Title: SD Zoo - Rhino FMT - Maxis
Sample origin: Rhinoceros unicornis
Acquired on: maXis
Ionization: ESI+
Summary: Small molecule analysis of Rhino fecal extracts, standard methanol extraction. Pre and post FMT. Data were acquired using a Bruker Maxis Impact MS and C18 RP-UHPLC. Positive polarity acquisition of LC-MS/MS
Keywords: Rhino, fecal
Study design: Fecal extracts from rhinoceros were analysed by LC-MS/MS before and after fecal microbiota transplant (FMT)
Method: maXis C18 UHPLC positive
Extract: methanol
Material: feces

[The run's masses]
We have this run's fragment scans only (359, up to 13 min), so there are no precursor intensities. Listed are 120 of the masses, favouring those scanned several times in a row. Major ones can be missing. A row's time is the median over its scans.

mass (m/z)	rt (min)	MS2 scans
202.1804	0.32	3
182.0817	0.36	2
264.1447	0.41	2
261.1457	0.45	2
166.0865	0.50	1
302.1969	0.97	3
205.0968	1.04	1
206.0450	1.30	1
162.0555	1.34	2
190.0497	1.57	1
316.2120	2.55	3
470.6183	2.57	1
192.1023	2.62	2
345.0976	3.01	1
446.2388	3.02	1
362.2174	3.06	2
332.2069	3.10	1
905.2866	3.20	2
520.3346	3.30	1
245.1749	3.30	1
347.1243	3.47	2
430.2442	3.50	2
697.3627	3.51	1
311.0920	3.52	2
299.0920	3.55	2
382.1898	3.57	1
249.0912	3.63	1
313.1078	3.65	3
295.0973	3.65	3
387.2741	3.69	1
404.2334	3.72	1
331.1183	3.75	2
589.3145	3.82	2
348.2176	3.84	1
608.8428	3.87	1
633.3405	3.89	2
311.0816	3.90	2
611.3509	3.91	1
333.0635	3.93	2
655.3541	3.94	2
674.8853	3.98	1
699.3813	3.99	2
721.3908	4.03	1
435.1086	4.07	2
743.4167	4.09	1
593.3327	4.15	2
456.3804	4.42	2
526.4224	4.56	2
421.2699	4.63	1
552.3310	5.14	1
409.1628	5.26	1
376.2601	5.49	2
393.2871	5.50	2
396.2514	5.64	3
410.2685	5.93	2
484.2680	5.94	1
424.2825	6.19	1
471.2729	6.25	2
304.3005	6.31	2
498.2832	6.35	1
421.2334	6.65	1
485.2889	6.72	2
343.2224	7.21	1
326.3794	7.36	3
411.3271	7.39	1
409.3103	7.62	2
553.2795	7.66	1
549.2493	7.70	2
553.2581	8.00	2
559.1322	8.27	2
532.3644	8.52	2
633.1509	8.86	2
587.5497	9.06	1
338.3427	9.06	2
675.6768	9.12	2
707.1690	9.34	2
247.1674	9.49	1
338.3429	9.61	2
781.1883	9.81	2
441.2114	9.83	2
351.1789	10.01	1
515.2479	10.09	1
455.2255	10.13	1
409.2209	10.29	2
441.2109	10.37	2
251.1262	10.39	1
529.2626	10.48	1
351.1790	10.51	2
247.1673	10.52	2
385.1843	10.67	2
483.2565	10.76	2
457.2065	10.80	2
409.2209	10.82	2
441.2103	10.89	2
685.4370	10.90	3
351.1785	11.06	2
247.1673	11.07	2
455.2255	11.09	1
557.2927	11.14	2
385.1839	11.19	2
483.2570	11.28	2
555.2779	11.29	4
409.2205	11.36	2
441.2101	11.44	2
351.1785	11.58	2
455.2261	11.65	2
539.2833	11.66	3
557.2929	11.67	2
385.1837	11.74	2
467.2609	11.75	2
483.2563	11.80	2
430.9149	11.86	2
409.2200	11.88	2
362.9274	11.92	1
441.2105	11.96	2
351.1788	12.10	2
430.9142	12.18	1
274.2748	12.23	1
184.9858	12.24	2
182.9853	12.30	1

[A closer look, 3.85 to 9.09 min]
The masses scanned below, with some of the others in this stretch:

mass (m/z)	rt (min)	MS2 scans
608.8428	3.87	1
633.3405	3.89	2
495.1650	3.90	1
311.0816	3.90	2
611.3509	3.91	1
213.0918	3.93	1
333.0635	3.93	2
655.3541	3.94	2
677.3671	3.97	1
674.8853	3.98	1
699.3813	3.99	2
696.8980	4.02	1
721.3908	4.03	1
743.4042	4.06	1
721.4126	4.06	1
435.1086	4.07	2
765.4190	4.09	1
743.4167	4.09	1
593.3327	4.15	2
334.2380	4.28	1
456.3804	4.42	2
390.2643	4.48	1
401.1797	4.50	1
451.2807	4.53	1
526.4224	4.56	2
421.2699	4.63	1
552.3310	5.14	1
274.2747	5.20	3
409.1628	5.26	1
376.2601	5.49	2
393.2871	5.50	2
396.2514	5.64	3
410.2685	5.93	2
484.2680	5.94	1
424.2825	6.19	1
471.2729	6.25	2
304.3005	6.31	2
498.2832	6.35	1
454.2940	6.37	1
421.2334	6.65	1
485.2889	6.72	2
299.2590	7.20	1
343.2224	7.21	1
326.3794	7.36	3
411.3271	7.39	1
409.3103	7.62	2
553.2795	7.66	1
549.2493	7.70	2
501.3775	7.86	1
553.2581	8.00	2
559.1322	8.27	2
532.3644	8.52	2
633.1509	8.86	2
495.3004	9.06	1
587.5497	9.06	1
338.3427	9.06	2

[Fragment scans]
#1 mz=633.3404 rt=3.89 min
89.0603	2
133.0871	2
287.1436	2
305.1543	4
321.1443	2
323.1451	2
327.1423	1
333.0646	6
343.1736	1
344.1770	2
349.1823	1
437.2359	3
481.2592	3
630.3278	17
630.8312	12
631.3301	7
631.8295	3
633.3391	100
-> By mass alone: 133.0871 C6H13O3+, 89.0603 C4H9O2+. No formula scored well. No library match.

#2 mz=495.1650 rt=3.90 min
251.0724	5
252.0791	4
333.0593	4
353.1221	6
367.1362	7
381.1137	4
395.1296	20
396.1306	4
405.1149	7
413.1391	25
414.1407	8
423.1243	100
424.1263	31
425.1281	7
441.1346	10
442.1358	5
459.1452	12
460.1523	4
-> Tentative composition C27H27O9+. Estimated probability 0.52.
Peak assignments:
251.0724 = C16H11O3+
381.1137 = C25H17O4+
395.1296 = C26H19O4+
405.1149 = C27H17O4+
413.1391 = C26H21O5+
423.1243 = C27H19O5+
441.1346 = C27H21O6+ loss of 3 H2O
459.1452 = C27H23O7+ loss of 2 H2O

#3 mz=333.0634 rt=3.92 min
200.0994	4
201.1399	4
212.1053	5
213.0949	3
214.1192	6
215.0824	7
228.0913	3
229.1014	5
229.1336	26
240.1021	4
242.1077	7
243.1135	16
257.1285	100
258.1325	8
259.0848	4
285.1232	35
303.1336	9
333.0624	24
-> The ion is C12H14N4NaO4S+. Another ion of the same compound would help confirm this. Some main peaks are unassigned, so the spectrum may be mixed.

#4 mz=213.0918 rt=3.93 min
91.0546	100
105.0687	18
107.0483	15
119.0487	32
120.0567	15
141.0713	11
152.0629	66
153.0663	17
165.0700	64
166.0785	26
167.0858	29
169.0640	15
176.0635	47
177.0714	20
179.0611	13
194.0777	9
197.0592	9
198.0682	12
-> Ion C14H13O2+, likely [M+H]+ of C14H12O2; structure open. Estimated probability 0.90.
Peak assignments:
91.0546 = C7H7+
119.0487 = C8H7O+ loss of C6H6O
120.0567 = C8H8O+•
141.0713 = C11H9+ loss of C3H4O2
152.0629 = C12H8+•
165.0700 = C13H9+ loss of CH4O2
166.0785 = C13H10+•
167.0858 = C13H11+ loss of CH2O2
176.0635 = C14H8+•
177.0714 = C14H9+ loss of 2 H2O
198.0682 = C13H10O2+•
Candidates for C14H12O2 [M+H]+, with the chance of each:
0.08 3-[(E)-2-(4-hydroxyphenyl)ethenyl]phenol, Oc1ccc(C=Cc2cccc(O)c2)cc1
0.07 stilbene-4,4'-diol, Oc1ccc(C=Cc2ccc(O)cc2)cc1
0.85 none of these

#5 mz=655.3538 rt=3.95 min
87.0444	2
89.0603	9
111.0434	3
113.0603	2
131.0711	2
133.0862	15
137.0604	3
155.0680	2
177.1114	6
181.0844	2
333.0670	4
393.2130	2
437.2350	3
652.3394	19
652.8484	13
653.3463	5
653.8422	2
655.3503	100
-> By mass alone: 131.0711 C6H11O3+, 113.0603 C6H9O2+, 89.0603 C4H9O2+, 87.0444 C4H7O2+. No formula scored well. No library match.

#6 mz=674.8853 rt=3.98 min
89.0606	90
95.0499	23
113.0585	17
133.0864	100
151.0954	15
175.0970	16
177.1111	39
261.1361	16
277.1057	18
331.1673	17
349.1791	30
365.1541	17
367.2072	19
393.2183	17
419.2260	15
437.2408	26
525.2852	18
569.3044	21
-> By mass alone: 133.0864 C6H13O3+, 95.0499 C6H7O+, 89.0606 C4H9O2+. No formula scored well. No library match.

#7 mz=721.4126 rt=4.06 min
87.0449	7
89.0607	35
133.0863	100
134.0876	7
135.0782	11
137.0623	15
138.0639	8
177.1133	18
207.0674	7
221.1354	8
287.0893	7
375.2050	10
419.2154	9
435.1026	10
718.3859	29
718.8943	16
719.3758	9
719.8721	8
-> By mass alone: 133.0863 C6H13O3+, 89.0607 C4H9O2+, 87.0449 C4H7O2+. No formula scored well. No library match.

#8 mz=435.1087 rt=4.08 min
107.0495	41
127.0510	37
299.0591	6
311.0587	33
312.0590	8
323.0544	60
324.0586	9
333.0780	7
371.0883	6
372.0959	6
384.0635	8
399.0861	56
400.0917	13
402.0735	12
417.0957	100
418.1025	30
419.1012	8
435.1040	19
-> By mass alone: 127.0510 C5H7N2O2+, 107.0495 C7H7O+. Candidate ion formulas, none certain: C23H14F3N4O2+ 0.25. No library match.

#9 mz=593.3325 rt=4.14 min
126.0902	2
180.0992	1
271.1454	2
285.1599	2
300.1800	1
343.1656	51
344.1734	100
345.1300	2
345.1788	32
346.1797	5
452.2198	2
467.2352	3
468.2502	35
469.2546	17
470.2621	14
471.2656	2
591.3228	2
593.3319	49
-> Ion C33H45N4O6+, likely [M+H]+ of C33H44N4O6; structure open. Estimated probability 0.87. Likely class: Tetrapyrroles and derivatives.
Peak assignments:
343.1656 = C19H23N2O4+
344.1734 = C19H24N2O4+•
468.2502 = C26H34N3O5+
593.3319 = C33H45N4O6+ precursor
Candidates for C33H44N4O6 [M+H]+, with the chance of each:
0.12 CCC1=C(C)C(=O)NC1CC1=NC(=Cc2[nH]c(CC3NC(=O)C(CC)C3C)c(C)c2CCC(=O)O)C(CCC(=O)O)=C1C (in silico)
0.04 CCC=C(C)C(Cc1[nH]c(C=C2N=C(CC3NC(=O)C(C)=C3CC)C(C)=C2CCC(=O)O)c(CCC(=O)O)c1C)NC=O
0.84 none of these

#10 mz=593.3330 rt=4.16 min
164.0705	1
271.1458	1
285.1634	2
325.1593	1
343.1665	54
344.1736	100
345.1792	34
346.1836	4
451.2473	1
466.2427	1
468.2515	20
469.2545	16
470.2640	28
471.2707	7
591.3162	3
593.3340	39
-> Ion C33H45N4O6+, likely [M+H]+ of C33H44N4O6; structure open. Estimated probability 0.88. Likely class: Tetrapyrroles and derivatives.
Peak assignments:
343.1665 = C19H23N2O4+
344.1736 = C19H24N2O4+•
468.2515 = C26H34N3O5+
593.3340 = C33H45N4O6+ precursor
Candidates for C33H44N4O6 [M+H]+, with the chance of each:
0.12 CCC1=C(C)C(=O)NC1CC1=NC(=Cc2[nH]c(CC3NC(=O)C(CC)C3C)c(C)c2CCC(=O)O)C(CCC(=O)O)=C1C (in silico)
0.04 CCC=C(C)C(Cc1[nH]c(C=C2N=C(CC3NC(=O)C(C)=C3CC)C(C)=C2CCC(=O)O)c(CCC(=O)O)c1C)NC=O
0.84 none of these

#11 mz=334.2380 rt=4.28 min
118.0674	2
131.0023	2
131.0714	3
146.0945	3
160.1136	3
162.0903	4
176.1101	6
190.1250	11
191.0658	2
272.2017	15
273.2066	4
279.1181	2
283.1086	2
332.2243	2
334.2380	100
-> The ion is C20H32NO3+. This scan alone may not settle the call.

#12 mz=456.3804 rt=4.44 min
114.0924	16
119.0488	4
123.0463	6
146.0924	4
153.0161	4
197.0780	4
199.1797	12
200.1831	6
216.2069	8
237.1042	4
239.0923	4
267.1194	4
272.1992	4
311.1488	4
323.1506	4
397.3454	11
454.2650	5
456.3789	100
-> By mass alone: 146.0924 C5H12N3O2+, 114.0924 C6H12NO+. No formula scored well. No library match.

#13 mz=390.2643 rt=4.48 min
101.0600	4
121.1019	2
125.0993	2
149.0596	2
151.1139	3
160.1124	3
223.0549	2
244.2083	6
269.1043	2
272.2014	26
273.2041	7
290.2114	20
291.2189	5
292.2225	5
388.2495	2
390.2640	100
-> Ion C23H36NO4+, likely [M+H]+ of C23H35NO4; structure open. Estimated probability 0.78.
Peak assignments:
101.0600 = C5H9O2+
121.1019 = C9H13+
149.0596 = C9H9O2+
160.1124 = C11H14N+
272.2014 = C18H26NO+
290.2114 = C18H28NO2+
390.2640 = C23H36NO4+ precursor

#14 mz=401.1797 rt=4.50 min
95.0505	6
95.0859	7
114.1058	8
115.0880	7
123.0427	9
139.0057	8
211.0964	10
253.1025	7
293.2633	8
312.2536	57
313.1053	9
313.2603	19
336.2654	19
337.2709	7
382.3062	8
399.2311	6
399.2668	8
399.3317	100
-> By mass alone: 95.0859 C7H11+. No formula scored well. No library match.

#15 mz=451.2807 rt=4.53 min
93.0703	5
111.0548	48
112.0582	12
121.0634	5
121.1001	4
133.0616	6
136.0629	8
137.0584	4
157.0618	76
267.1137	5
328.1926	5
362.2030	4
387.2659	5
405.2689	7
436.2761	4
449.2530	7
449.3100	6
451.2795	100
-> By mass alone: 157.0618 C6H9N2O3+, 93.0703 C7H9+. No formula scored well. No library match.

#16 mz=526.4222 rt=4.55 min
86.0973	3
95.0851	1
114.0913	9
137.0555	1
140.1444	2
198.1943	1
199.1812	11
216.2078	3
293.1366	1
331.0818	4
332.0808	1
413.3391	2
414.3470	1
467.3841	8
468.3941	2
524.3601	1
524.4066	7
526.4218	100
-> By mass alone: 140.1444 C9H18N+, 86.0973 C5H12N+. Candidate ion formulas, none certain: C29H56N3O5+ 0.35. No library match.

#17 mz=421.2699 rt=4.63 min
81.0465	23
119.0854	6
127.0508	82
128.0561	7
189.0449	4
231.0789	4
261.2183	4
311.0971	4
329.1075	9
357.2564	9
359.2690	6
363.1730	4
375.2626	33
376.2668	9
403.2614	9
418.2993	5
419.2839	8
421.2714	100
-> The ion is C23H37N2O5+. This scan alone may not settle the call. Estimated probability 0.93.
Peak assignments:
119.0854 = C9H11+
127.0508 = C5H7N2O2+
261.2183 = C13H29N2O3+
357.2564 = C22H33N2O2+ loss of CH2O2 + H2O
403.2614 = C23H35N2O4+ loss of H2O
421.2714 = C23H37N2O5+ precursor

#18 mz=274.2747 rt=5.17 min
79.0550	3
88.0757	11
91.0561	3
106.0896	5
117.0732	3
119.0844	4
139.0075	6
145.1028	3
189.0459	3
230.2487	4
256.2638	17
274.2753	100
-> [M+H]+ of C16H35NO2; a weak lead is Lauryldiethanolamine, CCCCCCCCCCCCN(CCO)CCO or something close to it. Estimated probability 0.53.
Peak assignments:
79.0550 = C6H7+
88.0757 = C4H10NO+
230.2487 = C14H32NO+ loss of C2H4O
256.2638 = C16H34NO+ loss of H2O
274.2753 = C16H36NO2+ precursor
Candidates, with the chance of each:
0.49 Lauryldiethanolamine, CCCCCCCCCCCCN(CCO)CCO as [M+H]+
0.09 Palmitic acid, CCCCCCCCCCCCCCCC(=O)O as [M+NH4]+
0.42 none of these

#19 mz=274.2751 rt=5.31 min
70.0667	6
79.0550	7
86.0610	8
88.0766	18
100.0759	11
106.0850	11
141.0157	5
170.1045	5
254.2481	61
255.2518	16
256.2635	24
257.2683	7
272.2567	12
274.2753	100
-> The ion is C16H36NO2+.

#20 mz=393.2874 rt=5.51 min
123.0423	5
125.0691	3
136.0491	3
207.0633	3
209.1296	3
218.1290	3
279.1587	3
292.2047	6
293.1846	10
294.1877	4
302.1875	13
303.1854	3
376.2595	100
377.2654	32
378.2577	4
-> Tentatively CC(C)(C)C(=O)Nc1cc(NC(=O)C(C)(C)C)cc(NC(=O)C(C)(C)C)c1 (C21H33N3O3, [M+NH4]+). Estimated probability 0.66. Likely class: Benzene and substituted derivatives.
Peak assignments:
302.1875 = C19H26O3+•
376.2595 = C21H34N3O3+ loss of NH3
Candidates for C21H33N3O3 [M+NH4]+, with the chance of each:
0.66 CC(C)(C)C(=O)Nc1cc(NC(=O)C(C)(C)C)cc(NC(=O)C(C)(C)C)c1
0.05 N-[3,5-bis(2-methylbutanoylamino)phenyl]-2-methylbutanamide, CCC(C)C(=O)Nc1cc(NC(=O)C(C)CC)cc(NC(=O)C(C)CC)c1
0.29 none of these

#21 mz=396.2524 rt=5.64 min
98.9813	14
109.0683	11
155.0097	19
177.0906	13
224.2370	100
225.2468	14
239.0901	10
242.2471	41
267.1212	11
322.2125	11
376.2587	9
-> Tentative composition C18H39NO6P+. This scan alone may not settle the call.

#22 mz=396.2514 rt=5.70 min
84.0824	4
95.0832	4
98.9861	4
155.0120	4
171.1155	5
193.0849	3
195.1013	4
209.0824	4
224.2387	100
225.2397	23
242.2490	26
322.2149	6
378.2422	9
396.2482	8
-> Ion C18H39NO6P+, likely [M+H]+ of C18H38NO6P; structure open. Estimated probability 0.80.
Peak assignments:
224.2387 = C15H30N+
242.2490 = C15H32NO+
322.2149 = C15H33NO4P+ loss of C3H6O2
378.2422 = C18H37NO5P+ loss of H2O
396.2482 = C18H39NO6P+ precursor

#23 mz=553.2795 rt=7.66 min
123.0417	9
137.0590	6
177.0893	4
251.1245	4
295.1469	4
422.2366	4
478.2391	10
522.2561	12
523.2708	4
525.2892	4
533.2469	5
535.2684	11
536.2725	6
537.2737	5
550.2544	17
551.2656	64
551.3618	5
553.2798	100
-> Tentative composition C30H42NaO8+. This scan alone may not settle the call.

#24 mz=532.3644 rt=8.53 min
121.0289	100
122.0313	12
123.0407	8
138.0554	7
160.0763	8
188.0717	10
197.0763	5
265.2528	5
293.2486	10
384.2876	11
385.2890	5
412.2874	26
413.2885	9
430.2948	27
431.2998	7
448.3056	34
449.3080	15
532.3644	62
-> Tentative composition C31H50NO6+. Estimated probability 0.82.
Peak assignments:
121.0289 = C7H5O2+
138.0554 = C7H8NO2+
160.0763 = C10H10NO+
188.0717 = C11H10NO2+
265.2528 = C18H33O+
293.2486 = C19H33O2+
412.2874 = C26H38NO3+
448.3056 = C26H42NO5+ loss of C5H8O
532.3644 = C31H50NO6+ precursor

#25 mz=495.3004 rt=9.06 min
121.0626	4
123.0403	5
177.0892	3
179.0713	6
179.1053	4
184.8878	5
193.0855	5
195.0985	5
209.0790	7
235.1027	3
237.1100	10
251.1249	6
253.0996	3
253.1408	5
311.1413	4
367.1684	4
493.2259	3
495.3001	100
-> The ion is C29H45NaO3P+. Another ion of the same compound would help confirm this.

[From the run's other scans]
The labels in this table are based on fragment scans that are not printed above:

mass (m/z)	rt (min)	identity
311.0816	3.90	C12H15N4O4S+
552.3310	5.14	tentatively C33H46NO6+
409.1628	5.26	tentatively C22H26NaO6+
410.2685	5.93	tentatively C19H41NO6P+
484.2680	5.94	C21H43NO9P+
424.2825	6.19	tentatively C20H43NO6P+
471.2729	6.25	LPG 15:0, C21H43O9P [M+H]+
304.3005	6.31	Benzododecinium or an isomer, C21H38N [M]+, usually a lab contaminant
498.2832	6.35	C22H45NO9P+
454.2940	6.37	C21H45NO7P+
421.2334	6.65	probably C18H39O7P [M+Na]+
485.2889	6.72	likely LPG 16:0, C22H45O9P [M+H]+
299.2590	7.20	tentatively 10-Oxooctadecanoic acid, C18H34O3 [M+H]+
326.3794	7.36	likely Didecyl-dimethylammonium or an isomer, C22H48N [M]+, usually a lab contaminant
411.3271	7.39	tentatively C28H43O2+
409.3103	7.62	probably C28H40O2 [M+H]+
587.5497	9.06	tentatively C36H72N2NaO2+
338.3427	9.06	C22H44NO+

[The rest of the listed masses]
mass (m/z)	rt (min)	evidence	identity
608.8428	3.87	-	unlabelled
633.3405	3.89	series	probably an ethoxylated polymer, in a series with steps of C2H4O
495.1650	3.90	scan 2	tentatively C27H27O9+
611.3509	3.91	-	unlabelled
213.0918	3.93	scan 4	probably C14H12O2 [M+H]+
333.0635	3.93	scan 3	probably C12H14N4NaO4S+ (the spectrum may be mixed)
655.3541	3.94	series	probably an ethoxylated polymer, in a series with steps of C2H4O
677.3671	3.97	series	probably an ethoxylated polymer, in a series with steps of C2H4O
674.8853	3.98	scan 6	unlabelled
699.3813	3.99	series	probably an ethoxylated polymer, in a series with steps of C2H4O
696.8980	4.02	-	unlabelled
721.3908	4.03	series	probably an ethoxylated polymer, in a series with steps of C2H4O
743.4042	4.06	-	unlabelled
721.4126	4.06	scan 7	unlabelled
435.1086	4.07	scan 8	unlabelled
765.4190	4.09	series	probably an ethoxylated polymer, in a series with steps of C2H4O
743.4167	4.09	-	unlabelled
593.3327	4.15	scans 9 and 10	probably C33H44N4O6 [M+H]+
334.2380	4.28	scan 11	probably C20H32NO3+
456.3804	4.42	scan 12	unlabelled
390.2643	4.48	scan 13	probably C23H35NO4 [M+H]+
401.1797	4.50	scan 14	unlabelled
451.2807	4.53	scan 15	unlabelled
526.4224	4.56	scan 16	unlabelled
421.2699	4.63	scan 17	probably C23H37N2O5+
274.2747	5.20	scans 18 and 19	tentatively Lauryldiethanolamine or an isomer, C16H35NO2 [M+H]+, usually a lab contaminant
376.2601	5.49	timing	probably [M+H]+ of the molecule that gives 393.2871 (C21H33N3O3), usually a lab contaminant
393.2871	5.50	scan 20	tentatively CC(C)(C)C(=O)Nc1cc(NC(=O)C(C)(C)C)cc(NC(=O)C(C)(C)C)c1, C21H33N3O3 [M+NH4]+, usually a lab contaminant
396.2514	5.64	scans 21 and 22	probably C18H38NO6P [M+H]+
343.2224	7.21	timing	probably [M+2Na-H]+ of the molecule that gives 299.2590 (tentatively 10-Oxooctadecanoic acid)
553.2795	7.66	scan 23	tentatively C30H42NaO8+
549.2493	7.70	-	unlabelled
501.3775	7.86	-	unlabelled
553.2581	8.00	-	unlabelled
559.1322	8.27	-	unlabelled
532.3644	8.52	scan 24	tentatively C31H50NO6+
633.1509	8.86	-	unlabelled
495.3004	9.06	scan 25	probably C29H45NaO3P+

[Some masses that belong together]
- At 5.50 min, 2 masses probably come from one molecule, tentatively CC(C)(C)C(=O)Nc1cc(NC(=O)C(C)(C)C)cc(NC(=O)C(C)(C)C)c1 (C21H33N3O3), usually a lab contaminant: 393.2871 [M+NH4]+ and 376.2601 [M+H]+.
- At 7.20 min, 2 masses probably come from one molecule, tentatively 10-Oxooctadecanoic acid (C18H34O3): 299.2590 [M+H]+ and 343.2224 [M+2Na-H]+.